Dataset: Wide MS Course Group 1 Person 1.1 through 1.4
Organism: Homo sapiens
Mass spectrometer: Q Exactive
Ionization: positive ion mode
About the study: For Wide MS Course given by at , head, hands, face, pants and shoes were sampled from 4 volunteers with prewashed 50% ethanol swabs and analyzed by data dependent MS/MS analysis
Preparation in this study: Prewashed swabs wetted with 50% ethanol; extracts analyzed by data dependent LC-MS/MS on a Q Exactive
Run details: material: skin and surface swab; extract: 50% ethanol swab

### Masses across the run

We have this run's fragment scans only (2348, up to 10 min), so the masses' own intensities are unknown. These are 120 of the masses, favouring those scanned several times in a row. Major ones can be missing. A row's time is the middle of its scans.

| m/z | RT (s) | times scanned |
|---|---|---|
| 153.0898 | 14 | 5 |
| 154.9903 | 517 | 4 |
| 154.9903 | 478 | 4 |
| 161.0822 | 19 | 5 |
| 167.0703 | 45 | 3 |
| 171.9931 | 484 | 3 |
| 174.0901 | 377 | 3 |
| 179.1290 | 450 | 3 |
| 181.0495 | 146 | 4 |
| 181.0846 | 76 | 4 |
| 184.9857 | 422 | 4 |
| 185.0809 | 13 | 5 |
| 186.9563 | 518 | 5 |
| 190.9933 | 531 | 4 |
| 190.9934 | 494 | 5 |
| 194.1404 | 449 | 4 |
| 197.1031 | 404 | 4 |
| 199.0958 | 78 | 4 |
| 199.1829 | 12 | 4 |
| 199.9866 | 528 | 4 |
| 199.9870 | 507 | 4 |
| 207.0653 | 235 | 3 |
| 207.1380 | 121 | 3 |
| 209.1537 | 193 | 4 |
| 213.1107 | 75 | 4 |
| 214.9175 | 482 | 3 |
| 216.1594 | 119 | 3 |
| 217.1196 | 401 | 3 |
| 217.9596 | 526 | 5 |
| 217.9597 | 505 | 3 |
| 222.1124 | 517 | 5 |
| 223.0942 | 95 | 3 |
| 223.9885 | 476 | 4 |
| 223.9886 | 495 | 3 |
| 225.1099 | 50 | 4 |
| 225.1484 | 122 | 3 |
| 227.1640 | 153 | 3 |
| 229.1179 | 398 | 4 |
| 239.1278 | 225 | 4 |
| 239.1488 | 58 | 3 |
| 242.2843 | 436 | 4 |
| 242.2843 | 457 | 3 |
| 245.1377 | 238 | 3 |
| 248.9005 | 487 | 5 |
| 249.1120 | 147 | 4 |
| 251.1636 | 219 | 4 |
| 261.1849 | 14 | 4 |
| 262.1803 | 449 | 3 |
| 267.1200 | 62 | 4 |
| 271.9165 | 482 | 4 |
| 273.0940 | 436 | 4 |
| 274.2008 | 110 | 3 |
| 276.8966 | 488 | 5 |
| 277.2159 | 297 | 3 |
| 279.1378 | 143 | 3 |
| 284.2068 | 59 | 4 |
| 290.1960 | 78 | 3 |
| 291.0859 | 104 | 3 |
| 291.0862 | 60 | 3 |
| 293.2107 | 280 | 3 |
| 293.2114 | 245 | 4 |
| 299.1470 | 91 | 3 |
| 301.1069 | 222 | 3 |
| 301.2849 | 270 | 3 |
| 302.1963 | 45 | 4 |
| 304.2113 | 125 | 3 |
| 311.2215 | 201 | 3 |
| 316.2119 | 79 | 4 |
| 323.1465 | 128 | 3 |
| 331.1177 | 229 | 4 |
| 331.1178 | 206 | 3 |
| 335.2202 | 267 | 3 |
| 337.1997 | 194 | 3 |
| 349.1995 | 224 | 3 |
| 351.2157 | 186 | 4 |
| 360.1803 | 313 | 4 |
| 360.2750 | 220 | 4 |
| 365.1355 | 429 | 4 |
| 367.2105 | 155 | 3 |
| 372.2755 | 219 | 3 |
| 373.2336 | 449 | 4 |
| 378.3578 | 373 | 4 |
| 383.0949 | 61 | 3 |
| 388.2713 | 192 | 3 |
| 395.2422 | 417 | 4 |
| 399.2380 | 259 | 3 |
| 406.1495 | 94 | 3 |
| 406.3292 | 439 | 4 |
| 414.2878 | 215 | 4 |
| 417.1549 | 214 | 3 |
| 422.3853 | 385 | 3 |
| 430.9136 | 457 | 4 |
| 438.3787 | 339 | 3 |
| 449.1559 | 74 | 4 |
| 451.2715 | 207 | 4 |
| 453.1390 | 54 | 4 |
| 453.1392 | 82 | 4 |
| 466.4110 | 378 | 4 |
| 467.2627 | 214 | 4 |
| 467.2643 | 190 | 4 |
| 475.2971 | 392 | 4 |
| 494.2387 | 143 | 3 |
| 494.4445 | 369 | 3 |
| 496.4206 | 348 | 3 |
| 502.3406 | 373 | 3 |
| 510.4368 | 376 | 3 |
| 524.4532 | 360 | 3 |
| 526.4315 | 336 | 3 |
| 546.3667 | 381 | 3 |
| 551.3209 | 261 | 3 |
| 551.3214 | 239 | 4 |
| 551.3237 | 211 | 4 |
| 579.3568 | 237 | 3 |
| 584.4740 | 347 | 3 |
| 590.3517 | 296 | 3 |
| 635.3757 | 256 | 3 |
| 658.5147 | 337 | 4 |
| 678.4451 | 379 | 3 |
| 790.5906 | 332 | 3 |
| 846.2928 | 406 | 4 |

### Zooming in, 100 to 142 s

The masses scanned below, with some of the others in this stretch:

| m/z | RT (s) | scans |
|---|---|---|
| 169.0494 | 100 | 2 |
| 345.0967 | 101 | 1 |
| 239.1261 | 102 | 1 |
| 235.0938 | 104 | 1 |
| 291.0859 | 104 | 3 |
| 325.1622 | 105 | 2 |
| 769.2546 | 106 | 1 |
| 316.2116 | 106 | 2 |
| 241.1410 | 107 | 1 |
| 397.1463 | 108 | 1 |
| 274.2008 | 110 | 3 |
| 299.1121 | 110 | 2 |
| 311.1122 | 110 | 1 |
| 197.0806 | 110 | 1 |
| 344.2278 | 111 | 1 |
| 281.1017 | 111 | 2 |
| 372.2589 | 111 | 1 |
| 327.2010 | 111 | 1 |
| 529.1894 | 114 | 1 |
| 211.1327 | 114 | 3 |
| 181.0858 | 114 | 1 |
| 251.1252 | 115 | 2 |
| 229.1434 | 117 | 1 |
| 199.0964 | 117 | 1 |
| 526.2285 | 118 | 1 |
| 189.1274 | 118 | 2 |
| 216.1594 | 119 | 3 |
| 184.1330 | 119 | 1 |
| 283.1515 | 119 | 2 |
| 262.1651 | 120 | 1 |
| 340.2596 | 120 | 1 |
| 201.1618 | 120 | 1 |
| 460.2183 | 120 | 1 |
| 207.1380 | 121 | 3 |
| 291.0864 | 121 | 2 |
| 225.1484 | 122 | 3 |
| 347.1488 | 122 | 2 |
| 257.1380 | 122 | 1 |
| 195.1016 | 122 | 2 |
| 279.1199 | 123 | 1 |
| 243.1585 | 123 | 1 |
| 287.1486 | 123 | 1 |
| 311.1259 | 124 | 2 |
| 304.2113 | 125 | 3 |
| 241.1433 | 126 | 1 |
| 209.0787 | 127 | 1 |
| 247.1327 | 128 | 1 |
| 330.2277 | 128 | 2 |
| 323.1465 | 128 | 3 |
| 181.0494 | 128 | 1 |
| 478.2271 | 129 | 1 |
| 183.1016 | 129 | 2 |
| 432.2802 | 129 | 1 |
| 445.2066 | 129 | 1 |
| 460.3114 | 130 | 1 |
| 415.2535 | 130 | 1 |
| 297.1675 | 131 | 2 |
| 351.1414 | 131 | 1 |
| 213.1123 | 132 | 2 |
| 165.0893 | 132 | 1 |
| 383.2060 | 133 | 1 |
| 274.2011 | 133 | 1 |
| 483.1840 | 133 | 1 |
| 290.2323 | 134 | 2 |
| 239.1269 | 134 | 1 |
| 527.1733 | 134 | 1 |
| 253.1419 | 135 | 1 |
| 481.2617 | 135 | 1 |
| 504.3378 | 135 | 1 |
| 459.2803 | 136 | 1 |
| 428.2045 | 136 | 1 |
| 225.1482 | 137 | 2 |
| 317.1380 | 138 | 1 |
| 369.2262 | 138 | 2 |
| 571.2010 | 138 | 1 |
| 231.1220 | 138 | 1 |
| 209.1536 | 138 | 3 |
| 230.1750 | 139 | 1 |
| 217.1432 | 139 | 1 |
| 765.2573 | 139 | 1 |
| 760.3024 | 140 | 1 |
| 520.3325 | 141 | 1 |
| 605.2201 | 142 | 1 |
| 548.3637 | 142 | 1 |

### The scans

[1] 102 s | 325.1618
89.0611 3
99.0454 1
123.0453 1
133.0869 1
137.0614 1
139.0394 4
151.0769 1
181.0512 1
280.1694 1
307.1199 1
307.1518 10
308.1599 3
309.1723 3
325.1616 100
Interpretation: C15H26NaO6+; most likely C15H26O6 as [M+Na]+. No structure assigned. (p = 0.88).
Peaks: 133.0869: C6H13O3+ | 139.0394: C7H7O3+ | 307.1518: C15H24NaO5+ (H2O lost) | 325.1616: precursor

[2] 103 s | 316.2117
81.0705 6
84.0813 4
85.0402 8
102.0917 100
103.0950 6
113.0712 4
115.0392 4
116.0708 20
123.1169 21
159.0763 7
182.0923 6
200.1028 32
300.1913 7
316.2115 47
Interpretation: C16H30NO5+; most likely C16H29NO5 as [M+H]+. No structure assigned. (p = 0.85).
Peaks: 81.0705: C6H9+ | 102.0917: C5H12NO+ | 115.0392: C5H7O3+ | 116.0708: C5H10NO2+ | 123.1169: C9H15+ | 316.2115: precursor
Structure candidates for C16H29NO5 [M+H]+, most likely first: COC(=O)CCC(=O)OCCN1C(C)(C)CC(O)CC1(C)C (13%) | not listed (87%)

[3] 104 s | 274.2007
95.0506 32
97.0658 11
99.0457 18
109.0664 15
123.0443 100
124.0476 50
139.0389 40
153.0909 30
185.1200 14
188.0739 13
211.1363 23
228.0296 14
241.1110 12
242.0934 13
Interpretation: Ion formula probably C14H28NO4+. This scan alone may not settle the call.

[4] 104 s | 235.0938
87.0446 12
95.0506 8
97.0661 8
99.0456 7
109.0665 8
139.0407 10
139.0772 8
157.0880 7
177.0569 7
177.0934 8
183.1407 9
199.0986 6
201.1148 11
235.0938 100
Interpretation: The ion is C11H16NaO4+. Another ion of the same compound would help confirm this.

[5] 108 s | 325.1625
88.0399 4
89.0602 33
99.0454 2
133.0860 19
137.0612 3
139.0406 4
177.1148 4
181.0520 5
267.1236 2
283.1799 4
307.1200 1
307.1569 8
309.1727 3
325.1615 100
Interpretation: C15H26NaO6+; most likely C15H26O6 as [M+Na]+. No structure assigned. (p = 0.78).
Peaks: 89.0602: C4H9O2+ | 133.0860: C6H13O3+ | 325.1615: precursor

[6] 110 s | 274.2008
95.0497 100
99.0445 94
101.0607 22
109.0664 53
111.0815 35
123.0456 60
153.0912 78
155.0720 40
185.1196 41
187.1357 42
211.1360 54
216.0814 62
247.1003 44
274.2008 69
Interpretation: Ion formula probably C14H28NO4+. This scan alone may not settle the call.

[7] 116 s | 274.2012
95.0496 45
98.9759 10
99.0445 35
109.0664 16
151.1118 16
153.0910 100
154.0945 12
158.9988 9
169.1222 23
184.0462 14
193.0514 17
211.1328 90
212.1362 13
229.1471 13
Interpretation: C14H28NO4+; most likely C14H24O4 as [M+NH4]+. No structure assigned.

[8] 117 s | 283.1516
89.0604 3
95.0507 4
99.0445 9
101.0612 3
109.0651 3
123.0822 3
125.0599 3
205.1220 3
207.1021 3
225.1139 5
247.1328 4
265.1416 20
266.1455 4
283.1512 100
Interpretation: C13H24NaO5+; most likely C13H24O5 as [M+Na]+. No structure assigned. This scan alone may not settle the call. (p = 0.78).
Peaks: 89.0604: C4H9O2+ | 99.0445: C5H7O2+ | 109.0651: C7H9O+ | 125.0599: C7H9O2+ | 205.1220: C13H17O2+ | 265.1416: C13H22NaO4+ (H2O lost) | 283.1512: precursor

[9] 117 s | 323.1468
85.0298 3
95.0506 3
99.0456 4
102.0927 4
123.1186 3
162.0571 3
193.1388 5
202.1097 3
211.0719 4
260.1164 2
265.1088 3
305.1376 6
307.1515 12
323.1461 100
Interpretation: Ion formula probably C15H24NaO6+. This scan alone may not settle the call.

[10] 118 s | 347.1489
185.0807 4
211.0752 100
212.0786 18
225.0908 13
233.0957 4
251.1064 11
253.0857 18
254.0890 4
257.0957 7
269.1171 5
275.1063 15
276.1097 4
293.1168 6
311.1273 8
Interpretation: [M+H]+ of C19H22O6; a weak lead is Oc1ccc2cc1-c1cc(ccc1O)CC(O)C(O)CC(O)C(O)C2 or something close to it. (p = 0.51).
Peaks: 211.0752: C14H11O2+ | 225.0908: C15H13O2+ | 251.1064: C17H15O2+ | 253.0857: C16H13O3+ | 257.0957: C19H13O+ | 269.1171: C17H17O3+ (C2H6O3 lost) | 275.1063: C19H15O2+ | 293.1168: C19H17O3+ (3 H2O lost) | 311.1273: C19H19O4+ (2 H2O lost)
Structure candidates for C19H22O6 [M+H]+, most likely first: Oc1ccc2cc1-c1cc(ccc1O)CC(O)C(O)CC(O)C(O)C2 (35%) | Oc1ccc2cc1-c1cc(ccc1O)CC(O)C(O)C(O)CC(O)C2 (11%) | not listed (54%)

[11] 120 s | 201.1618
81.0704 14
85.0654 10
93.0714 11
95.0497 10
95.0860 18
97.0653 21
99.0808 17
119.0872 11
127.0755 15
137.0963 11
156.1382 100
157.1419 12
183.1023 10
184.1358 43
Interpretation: C10H21N2O2+; most likely C10H20N2O2 as [M+H]+. No structure assigned. (p = 0.72).
Peaks: 81.0704: C6H9+ | 85.0654: C5H9O+ | 95.0497: C6H7O+ | 95.0860: C7H11+ | 97.0653: C6H9O+ | 99.0808: C6H11O+ | 127.0755: C7H11O2+ (C3H10N2 lost) | 137.0963: C9H13O+ | 156.1382: C9H18NO+ (CH3NO lost)

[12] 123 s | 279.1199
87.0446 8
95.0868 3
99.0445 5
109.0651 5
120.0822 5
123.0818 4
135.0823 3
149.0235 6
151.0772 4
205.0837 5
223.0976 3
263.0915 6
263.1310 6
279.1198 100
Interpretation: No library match. No formula scored well. By mass alone: 109.0651 C7H9O+, 99.0445 C5H7O2+, 87.0446 C4H7O2+.

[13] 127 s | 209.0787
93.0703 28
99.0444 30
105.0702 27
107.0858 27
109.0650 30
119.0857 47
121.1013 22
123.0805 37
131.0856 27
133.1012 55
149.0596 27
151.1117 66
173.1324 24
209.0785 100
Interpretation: C9H14NaO4+; most likely C9H14O4 as [M+Na]+. No structure assigned. Another ion of the same compound would help confirm this. (p = 0.71).
Peaks: 93.0703: C7H9+ | 99.0444: C5H7O2+ | 105.0702: C8H9+ | 107.0858: C8H11+ | 109.0650: C7H9O+ | 149.0596: C9H9O2+ | 209.0785: precursor

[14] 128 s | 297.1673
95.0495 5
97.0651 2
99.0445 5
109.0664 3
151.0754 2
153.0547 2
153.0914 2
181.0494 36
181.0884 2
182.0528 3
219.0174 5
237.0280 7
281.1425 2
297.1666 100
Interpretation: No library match. No formula scored well. By mass alone: 99.0445 C5H7O2+, 97.0651 C6H9O+, 95.0495 C6H7O+.

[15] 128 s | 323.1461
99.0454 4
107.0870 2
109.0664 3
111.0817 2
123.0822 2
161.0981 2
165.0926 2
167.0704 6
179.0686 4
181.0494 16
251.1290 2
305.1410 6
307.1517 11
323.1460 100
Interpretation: Ion formula probably C15H24NaO6+. This scan alone may not settle the call.

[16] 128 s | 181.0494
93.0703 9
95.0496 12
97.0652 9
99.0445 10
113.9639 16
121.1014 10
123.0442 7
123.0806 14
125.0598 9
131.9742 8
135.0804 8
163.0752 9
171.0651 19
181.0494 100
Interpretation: The ion is C9H9O4+.

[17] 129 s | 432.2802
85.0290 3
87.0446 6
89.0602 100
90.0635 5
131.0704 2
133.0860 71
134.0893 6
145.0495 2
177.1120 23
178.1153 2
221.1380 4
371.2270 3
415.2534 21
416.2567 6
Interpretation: [M+NH4]+ of C18H38O10, probably Nonaethylene glycol, OCCOCCOCCOCCOCCOCCOCCOCCOCCO. (p = 0.87).
Peaks: 87.0446: C4H7O2+ | 89.0602: C4H9O2+ | 133.0860: C6H13O3+ | 177.1120: C8H17O4+ | 415.2534: C18H39O10+ (NH3 lost)
Structure candidates for C18H38O10 [M+NH4]+, most likely first: Nonaethylene glycol, OCCOCCOCCOCCOCCOCCOCCOCCOCCO (87%) | not listed (13%)

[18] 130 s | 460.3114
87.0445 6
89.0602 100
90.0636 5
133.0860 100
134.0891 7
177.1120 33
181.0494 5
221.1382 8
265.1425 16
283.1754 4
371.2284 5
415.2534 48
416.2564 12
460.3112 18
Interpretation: [M+NH4]+ of C20H42O10; best candidate, uncertain: PEG-10EO, CCOCCOCCOCCOCCOCCOCCOCCOCCOCCO. (p = 0.55). Class: Organooxygen compounds.
Peaks: 87.0445: C4H7O2+ | 89.0602: C4H9O2+ | 133.0860: C6H13O3+ | 177.1120: C8H17O4+ | 181.0494: C9H9O4+ | 221.1382: C10H21O5+ | 283.1754: C12H27O7+ | 371.2284: C16H35O9+ (C4H11NO lost) | 415.2534: C18H39O10+ (C2H7N lost) | 460.3112: precursor
Structure candidates for C20H42O10 [M+NH4]+, most likely first: PEG-10EO, CCOCCOCCOCCOCCOCCOCCOCCOCCOCCO (55%) | not listed (45%)

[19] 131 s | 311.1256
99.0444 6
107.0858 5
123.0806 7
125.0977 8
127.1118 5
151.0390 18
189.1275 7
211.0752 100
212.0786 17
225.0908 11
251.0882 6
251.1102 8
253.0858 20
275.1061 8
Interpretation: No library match. No formula scored well. By mass alone: 127.1118 C8H15O+, 107.0858 C8H11+, 99.0444 C5H7O2+.

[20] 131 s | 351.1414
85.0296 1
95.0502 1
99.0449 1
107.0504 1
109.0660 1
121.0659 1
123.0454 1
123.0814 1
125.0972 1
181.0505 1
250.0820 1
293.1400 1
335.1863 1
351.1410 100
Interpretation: C16H24NaO7+; most likely C16H24O7 as [M+Na]+. No structure assigned. This scan alone may not settle the call. (p = 0.71).
Peaks: 95.0502: C6H7O+ | 99.0449: C5H7O2+ | 121.0659: C8H9O+ | 181.0505: C9H9O4+ | 250.0820: C11H15NaO5+• | 351.1410: precursor
Structure candidates for C16H24O7 [M+Na]+, most likely first: Rhododendrin, CC(CCc1ccc(O)cc1)OC1OC(CO)C(O)C(O)C1O (22%) | 2-(4-butoxyphenoxy)-6-(hydroxymethyl)oxane-3,4,5-triol, CCCCOc1ccc(OC2OC(CO)C(O)C(O)C2O)cc1 (6%) | CC(O)CCc1ccc(OC2OC(CO)C(O)C(O)C2O)cc1 (5%) | not listed (67%)

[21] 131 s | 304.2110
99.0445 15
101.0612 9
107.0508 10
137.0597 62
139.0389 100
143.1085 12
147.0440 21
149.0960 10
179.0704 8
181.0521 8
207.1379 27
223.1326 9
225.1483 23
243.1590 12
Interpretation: Ion formula probably C15H30NO5+. This scan alone may not settle the call. (p = 0.58).
Peaks: 99.0445: C5H7O2+ | 137.0597: C8H9O2+ | 139.0389: C7H7O3+ | 147.0440: C9H7O2+ | 149.0960: C10H13O+ | 207.1379: C13H19O2+ | 223.1326: C13H19O3+ | 225.1483: C13H21O3+ | 243.1590: C13H23O4+ (C2H7NO lost)

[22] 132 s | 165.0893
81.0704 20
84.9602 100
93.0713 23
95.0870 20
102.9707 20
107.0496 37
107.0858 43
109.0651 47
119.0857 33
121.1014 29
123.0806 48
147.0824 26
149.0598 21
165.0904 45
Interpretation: The ion is C10H13O2+. (p = 0.92).
Peaks: 81.0704: C6H9+ (C4H4O2 lost) | 107.0496: C7H7O+ (C3H6O lost) | 107.0858: C8H11+ (C2H2O2 lost) | 109.0651: C7H9O+ (C3H4O lost) | 119.0857: C9H11+ (CH2O2 lost) | 121.1014: C9H13+ (CO2 lost) | 149.0598: C9H9O2+ (CH4 lost) | 165.0904: precursor

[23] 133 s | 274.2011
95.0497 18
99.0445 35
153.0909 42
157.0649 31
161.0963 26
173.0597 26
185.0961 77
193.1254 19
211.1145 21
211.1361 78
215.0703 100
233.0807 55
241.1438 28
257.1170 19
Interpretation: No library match. No formula scored well. By mass alone: 99.0445 C5H7O2+.

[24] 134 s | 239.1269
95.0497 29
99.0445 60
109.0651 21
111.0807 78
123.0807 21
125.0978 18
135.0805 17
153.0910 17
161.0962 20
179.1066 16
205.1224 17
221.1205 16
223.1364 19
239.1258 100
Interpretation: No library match. Tentative formulas, best first: C13H19O4+ 0.61. The first would be C13H18O4 as [M+H]+. Under C13H19O4+: fragments: 179.1066 C11H15O2+, 161.0962 C11H13O+, 153.0910 C9H13O2+, 111.0807 C7H11O+, 109.0651 C7H9O+, 99.0445 C5H7O2+, 95.0497 C6H7O+. Precursor loses C2H4O2 to 179.1066.

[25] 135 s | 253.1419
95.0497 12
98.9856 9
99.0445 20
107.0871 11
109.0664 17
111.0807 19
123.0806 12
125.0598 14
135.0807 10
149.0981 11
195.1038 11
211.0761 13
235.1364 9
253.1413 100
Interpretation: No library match. No formula scored well. By mass alone: 125.0598 C7H9O2+, 111.0807 C7H11O+, 99.0445 C5H7O2+.

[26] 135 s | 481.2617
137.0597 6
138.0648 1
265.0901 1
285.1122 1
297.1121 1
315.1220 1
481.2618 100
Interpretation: [M+Na]+ of C20H42O11; best candidate, uncertain: decaethylene glycol, OCCOCCOCCOCCOCCOCCOCCOCCOCCOCCO. Another ion of the same compound would help confirm this. (p = 0.64).
Peaks: 137.0597: C8H9O2+ | 265.0901: C8H18NaO8+ | 481.2618: precursor

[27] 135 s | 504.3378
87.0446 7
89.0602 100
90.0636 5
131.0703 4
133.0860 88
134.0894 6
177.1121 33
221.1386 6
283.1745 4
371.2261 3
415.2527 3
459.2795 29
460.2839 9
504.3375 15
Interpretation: [M+NH4]+ of C22H46O11; best candidate, uncertain: CCOCCOCCOCCOCCOCCOCCOCCOCCOCCOCCO. (p = 0.64). Class: Organooxygen compounds.
Peaks: 87.0446: C4H7O2+ | 89.0602: C4H9O2+ | 131.0703: C6H11O3+ | 133.0860: C6H13O3+ | 177.1121: C8H17O4+ | 221.1386: C10H21O5+ | 459.2795: C20H43O11+ (C2H7N lost) | 504.3375: precursor
Structure candidates for C22H46O11 [M+NH4]+, most likely first: CCOCCOCCOCCOCCOCCOCCOCCOCCOCCOCCO (64%) | OCCOCCOCCOCCOCCCCOCCOCCOCCOCCOCCO (3%) | not listed (33%)

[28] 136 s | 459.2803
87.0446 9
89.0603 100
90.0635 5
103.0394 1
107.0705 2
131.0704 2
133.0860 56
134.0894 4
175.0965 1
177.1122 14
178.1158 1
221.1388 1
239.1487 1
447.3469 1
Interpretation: Appears at about the same time as scan 26, and together they fit one molecule, C20H42O11, as [M+Na]+ there and [M+H]+ here. [M+H]+ of C20H42O11. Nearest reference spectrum decaethylene glycol, OCCOCCOCCOCCOCCOCCOCCOCCOCCOCCO; the fit is partial, so an isomer is as likely.
Peaks: 87.0446: C4H7O2+ | 89.0603: C4H9O2+ | 107.0705: C4H11O3+ | 131.0704: C6H11O3+ | 133.0860: C6H13O3+ | 175.0965: C8H15O4+ | 177.1122: C8H17O4+ | 221.1388: C10H21O5+ | 239.1487: C10H23O6+

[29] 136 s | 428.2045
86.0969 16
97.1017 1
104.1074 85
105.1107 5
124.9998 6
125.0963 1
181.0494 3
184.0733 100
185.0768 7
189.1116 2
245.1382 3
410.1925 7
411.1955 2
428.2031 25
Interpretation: Likely the lipid LPC 9:1;O2 (C17H34NO9P, [M+H]+). (p = 0.77).
Peaks: 86.0969: C5H12N+ | 104.1074: C5H14NO+ | 124.9998: C2H6O4P+ | 184.0733: C5H15NO4P+ | 428.2031: precursor

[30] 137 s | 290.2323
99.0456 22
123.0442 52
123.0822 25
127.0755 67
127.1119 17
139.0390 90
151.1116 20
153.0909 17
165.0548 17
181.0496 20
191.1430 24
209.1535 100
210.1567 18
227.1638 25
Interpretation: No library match. No formula scored well. By mass alone: 127.1119 C8H15O+.

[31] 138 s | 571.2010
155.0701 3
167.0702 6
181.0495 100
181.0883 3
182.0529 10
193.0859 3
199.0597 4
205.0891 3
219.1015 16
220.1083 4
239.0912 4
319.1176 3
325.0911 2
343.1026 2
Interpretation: C26H35O14+; most likely C26H34O14 as [M+H]+. No structure assigned. (p = 0.88).
Peaks: 167.0702: C9H11O3+ | 181.0495: C9H9O4+ | 199.0597: C9H11O5+ | 219.1015: C13H15O3+

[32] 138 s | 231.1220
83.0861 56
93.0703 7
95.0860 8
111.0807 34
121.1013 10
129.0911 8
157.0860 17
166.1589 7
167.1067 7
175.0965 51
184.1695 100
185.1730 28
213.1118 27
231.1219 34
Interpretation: C11H19O5+; most likely C11H18O5 as [M+H]+. No structure assigned. (p = 0.81).
Peaks: 83.0861: C6H11+ | 93.0703: C7H9+ | 95.0860: C7H11+ | 111.0807: C7H11O+ | 121.1013: C9H13+ | 129.0911: C7H13O2+ | 157.0860: C8H13O3+ (C3H6O2 lost) | 167.1067: C10H15O2+ (CH2O2 + H2O lost) | 175.0965: C8H15O4+ (C3H4O lost) | 213.1118: C11H17O4+ (H2O lost) | 231.1219: precursor
Structure candidates for C11H18O5 [M+H]+, most likely first: 8-(oxiran-2-ylmethoxy)-8-oxooctanoic acid, O=C(O)CCCCCCC(=O)OCC1CO1 (23%) | not listed (77%)

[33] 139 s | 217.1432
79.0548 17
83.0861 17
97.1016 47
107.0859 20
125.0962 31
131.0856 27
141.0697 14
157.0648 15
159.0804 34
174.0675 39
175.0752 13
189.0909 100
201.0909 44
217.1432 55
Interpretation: C11H21O4+; most likely C11H20O4 as [M+H]+. No structure assigned. Some main peaks are unassigned, so the spectrum may be mixed.

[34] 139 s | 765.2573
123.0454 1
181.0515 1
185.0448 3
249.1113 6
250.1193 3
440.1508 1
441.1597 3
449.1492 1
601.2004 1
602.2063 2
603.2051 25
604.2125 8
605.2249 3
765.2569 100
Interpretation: Likely Eleutheroside E, COc1cc(C2OCC3C(c4cc(OC)c(OC5OC(CO)C(O)C(O)C5O)c(OC)c4)OCC23)cc(OC)c1OC1OC(CO)C(O)C(O)C1O or a close isomer (C34H46O18, [M+Na]+). (p = 0.78).
Peaks: 185.0448: C8H9O5+ | 250.1193: C14H18O4+• | 603.2051: C28H36NaO13+ | 604.2125: C28H37NaO13+• | 765.2569: precursor

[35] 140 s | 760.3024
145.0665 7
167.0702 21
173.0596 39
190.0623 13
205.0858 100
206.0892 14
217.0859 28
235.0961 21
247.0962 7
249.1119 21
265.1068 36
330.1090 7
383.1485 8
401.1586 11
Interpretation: Comes out with scan 34, and the two masses fit one molecule, C34H46O18, as [M+Na]+ there and [M+NH4]+ here. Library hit: Eleutheroside E; C34H46O18; [M+NH4]+; C1(O)C(Oc2c(OC)cc(C3OCC4C(c5cc(OC)c(OC6OC(CO)C(O)C(O)C6O)c(OC)c5)OCC34)cc2OC)OC(CO)C(O)C1O. Regioisomers cannot be ruled out by MS2.
Peaks: 167.0702: C9H11O3+ | 173.0596: C11H9O2+ | 190.0623: C11H10O3+• | 205.0858: C12H13O3+ | 217.0859: C13H13O3+ | 235.0961: C13H15O4+ | 247.0962: C14H15O4+ | 265.1068: C14H17O5+ | 383.1485: C22H23O6+ | 401.1586: C22H25O7+

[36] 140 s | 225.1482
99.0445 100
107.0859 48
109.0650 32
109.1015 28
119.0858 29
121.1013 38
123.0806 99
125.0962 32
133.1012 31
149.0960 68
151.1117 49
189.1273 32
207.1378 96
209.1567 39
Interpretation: C13H21O3+; most likely C13H20O3 as [M+H]+. No structure assigned. (p = 0.87).
Peaks: 99.0445: C5H7O2+ | 107.0859: C8H11+ | 109.0650: C7H9O+ | 109.1015: C8H13+ | 119.0858: C9H11+ | 121.1013: C9H13+ | 133.1012: C10H13+ (C3H8O3 lost) | 149.0960: C10H13O+ (C3H8O2 lost) | 151.1117: C10H15O+ (C3H6O2 lost) | 189.1273: C13H17O+ (2 H2O lost) | 207.1378: C13H19O2+ (H2O lost)

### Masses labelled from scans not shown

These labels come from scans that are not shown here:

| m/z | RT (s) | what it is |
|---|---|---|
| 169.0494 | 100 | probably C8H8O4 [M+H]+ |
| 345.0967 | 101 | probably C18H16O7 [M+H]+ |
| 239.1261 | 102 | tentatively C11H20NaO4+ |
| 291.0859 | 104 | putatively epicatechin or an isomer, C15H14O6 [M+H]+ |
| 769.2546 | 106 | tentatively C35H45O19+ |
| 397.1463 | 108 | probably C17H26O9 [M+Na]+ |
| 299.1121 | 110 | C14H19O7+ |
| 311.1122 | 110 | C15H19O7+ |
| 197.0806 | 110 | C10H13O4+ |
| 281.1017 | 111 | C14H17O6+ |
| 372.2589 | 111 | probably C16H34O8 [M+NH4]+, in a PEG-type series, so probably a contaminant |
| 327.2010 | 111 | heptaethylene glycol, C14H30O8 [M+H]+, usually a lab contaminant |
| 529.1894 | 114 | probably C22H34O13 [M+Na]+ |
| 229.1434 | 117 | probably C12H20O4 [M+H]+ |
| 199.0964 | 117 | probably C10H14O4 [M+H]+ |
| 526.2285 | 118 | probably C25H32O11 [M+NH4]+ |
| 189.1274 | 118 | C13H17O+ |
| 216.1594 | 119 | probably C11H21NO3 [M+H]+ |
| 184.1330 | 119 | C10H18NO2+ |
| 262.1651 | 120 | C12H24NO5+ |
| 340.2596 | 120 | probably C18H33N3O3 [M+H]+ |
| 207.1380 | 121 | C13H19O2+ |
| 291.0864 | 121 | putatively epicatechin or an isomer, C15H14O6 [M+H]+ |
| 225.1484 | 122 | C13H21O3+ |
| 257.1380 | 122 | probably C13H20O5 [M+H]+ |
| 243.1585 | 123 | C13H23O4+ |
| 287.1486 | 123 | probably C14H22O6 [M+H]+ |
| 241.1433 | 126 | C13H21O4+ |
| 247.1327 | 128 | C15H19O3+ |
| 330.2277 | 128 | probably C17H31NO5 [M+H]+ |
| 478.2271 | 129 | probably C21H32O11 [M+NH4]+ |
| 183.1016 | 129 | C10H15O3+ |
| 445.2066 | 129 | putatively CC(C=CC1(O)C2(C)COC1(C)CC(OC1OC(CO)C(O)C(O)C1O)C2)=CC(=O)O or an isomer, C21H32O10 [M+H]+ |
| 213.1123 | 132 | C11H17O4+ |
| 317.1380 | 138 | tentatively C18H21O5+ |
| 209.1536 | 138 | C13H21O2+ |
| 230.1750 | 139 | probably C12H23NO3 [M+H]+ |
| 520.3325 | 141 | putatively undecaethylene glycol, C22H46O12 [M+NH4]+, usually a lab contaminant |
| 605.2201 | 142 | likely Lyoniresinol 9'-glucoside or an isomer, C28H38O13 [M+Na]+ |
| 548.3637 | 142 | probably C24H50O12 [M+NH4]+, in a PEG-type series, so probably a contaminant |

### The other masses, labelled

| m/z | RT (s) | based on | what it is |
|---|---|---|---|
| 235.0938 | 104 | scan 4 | probably C11H16NaO4+ |
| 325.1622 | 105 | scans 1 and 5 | probably C15H26O6 [M+Na]+ |
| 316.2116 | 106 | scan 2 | probably C16H29NO5 [M+H]+ |
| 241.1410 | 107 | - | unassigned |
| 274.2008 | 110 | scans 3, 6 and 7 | probably C14H24O4 [M+NH4]+ |
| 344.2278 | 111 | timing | probably [M+NH4]+ of the molecule that gives 327.2010 (heptaethylene glycol), usually a lab contaminant |
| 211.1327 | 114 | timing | probably [M+H-H2O]+ of the molecule that gives 229.1434 (C12H20O4) |
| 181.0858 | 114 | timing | probably [M+H-H2O]+ of the molecule that gives 199.0964 (C10H14O4) |
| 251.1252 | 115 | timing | probably [M+Na]+ of the molecule that gives 229.1434 (C12H20O4) |
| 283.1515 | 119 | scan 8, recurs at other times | probably C13H24O5 [M+Na]+ (perhaps background, or a peak's tail) |
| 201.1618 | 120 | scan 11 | probably C10H20N2O2 [M+H]+ |
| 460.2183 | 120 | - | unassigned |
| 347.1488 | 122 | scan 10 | tentatively Oc1ccc2cc1-c1cc(ccc1O)CC(O)C(O)CC(O)C(O)C2 or an isomer, C19H22O6 [M+H]+ |
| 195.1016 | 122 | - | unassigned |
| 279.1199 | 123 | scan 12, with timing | probably [M+Na]+ of the molecule that gives 257.1380 (C13H20O5) |
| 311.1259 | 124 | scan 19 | unassigned |
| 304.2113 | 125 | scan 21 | tentatively C15H30NO5+ |
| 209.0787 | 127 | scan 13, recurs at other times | probably C9H14O4 [M+Na]+ (perhaps background, or a peak's tail) |
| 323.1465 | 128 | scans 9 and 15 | tentatively C15H24NaO6+ |
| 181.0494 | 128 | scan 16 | probably C9H9O4+ |
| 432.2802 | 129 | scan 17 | likely Nonaethylene glycol, C18H38O10 [M+NH4]+, usually a lab contaminant |
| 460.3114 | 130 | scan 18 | tentatively PEG-10EO, C20H42O10 [M+NH4]+, usually a lab contaminant |
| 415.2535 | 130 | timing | probably [M+H]+ of the molecule that gives 432.2802 (likely Nonaethylene glycol), usually a lab contaminant |
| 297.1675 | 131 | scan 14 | unassigned |
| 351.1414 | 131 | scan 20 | probably C16H24O7 [M+Na]+ |
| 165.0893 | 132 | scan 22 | C10H13O2+ |
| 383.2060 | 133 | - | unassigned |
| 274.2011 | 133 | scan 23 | unassigned |
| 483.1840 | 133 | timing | probably [M+Na]+ of the molecule that gives 478.2271 (C21H32O11) |
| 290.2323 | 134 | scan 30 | unassigned |
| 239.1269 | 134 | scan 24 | unassigned |
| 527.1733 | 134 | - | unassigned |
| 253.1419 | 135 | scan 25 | unassigned |
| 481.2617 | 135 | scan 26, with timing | probably [M+Na]+ of the molecule that gives 459.2803 (tentatively decaethylene glycol or an isomer), usually a lab contaminant |
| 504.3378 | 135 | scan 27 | tentatively CCOCCOCCOCCOCCOCCOCCOCCOCCOCCOCCO, C22H46O11 [M+NH4]+, usually a lab contaminant |
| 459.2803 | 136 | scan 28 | tentatively decaethylene glycol or an isomer, C20H42O11 [M+H]+, usually a lab contaminant |
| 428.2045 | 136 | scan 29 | likely LPC 9:1;O2, C17H34NO9P [M+H]+ |
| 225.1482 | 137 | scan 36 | probably C13H20O3 [M+H]+ |
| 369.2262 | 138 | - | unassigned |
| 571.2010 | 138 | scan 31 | probably C26H34O14 [M+H]+ |
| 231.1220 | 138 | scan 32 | probably C11H18O5 [M+H]+ |
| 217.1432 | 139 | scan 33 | probably C11H20O4 [M+H]+ (the spectrum may be mixed) |
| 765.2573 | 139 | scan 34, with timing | probably [M+Na]+ of the molecule that gives 760.3024 (putatively Eleutheroside E or an isomer) |
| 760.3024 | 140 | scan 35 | putatively Eleutheroside E or an isomer, C34H46O18 [M+NH4]+ |

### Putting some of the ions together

- At 111 s, 2 masses probably come from one molecule, heptaethylene glycol (C14H30O8), usually a lab contaminant: 327.2010 [M+H]+ and 344.2278 [M+NH4]+.
- At 117 s, 3 masses probably come from one molecule, C12H20O4: 229.1434 [M+H]+, 251.1252 [M+Na]+ and 211.1327 [M+H-H2O]+.
- At 117 s, 2 masses probably come from one molecule, C10H14O4: 199.0964 [M+H]+ and 181.0858 [M+H-H2O]+.
- At 122 s, 2 masses probably come from one molecule, C13H20O5: 257.1380 [M+H]+ and 279.1199 [M+Na]+.
- At 129 s, 2 masses probably come from one molecule, C21H32O11: 478.2271 [M+NH4]+ and 483.1840 [M+Na]+.
- At 129 s, 2 masses probably come from one molecule, likely Nonaethylene glycol (C18H38O10), usually a lab contaminant: 432.2802 [M+NH4]+ and 415.2535 [M+H]+.
- At 136 s, 2 masses probably come from one molecule, tentatively decaethylene glycol or an isomer (C20H42O11), usually a lab contaminant: 459.2803 [M+H]+ and 481.2617 [M+Na]+.
- At 140 s, 2 masses probably come from one molecule, putatively Eleutheroside E or an isomer (C34H46O18): 760.3024 [M+NH4]+ and 765.2573 [M+Na]+.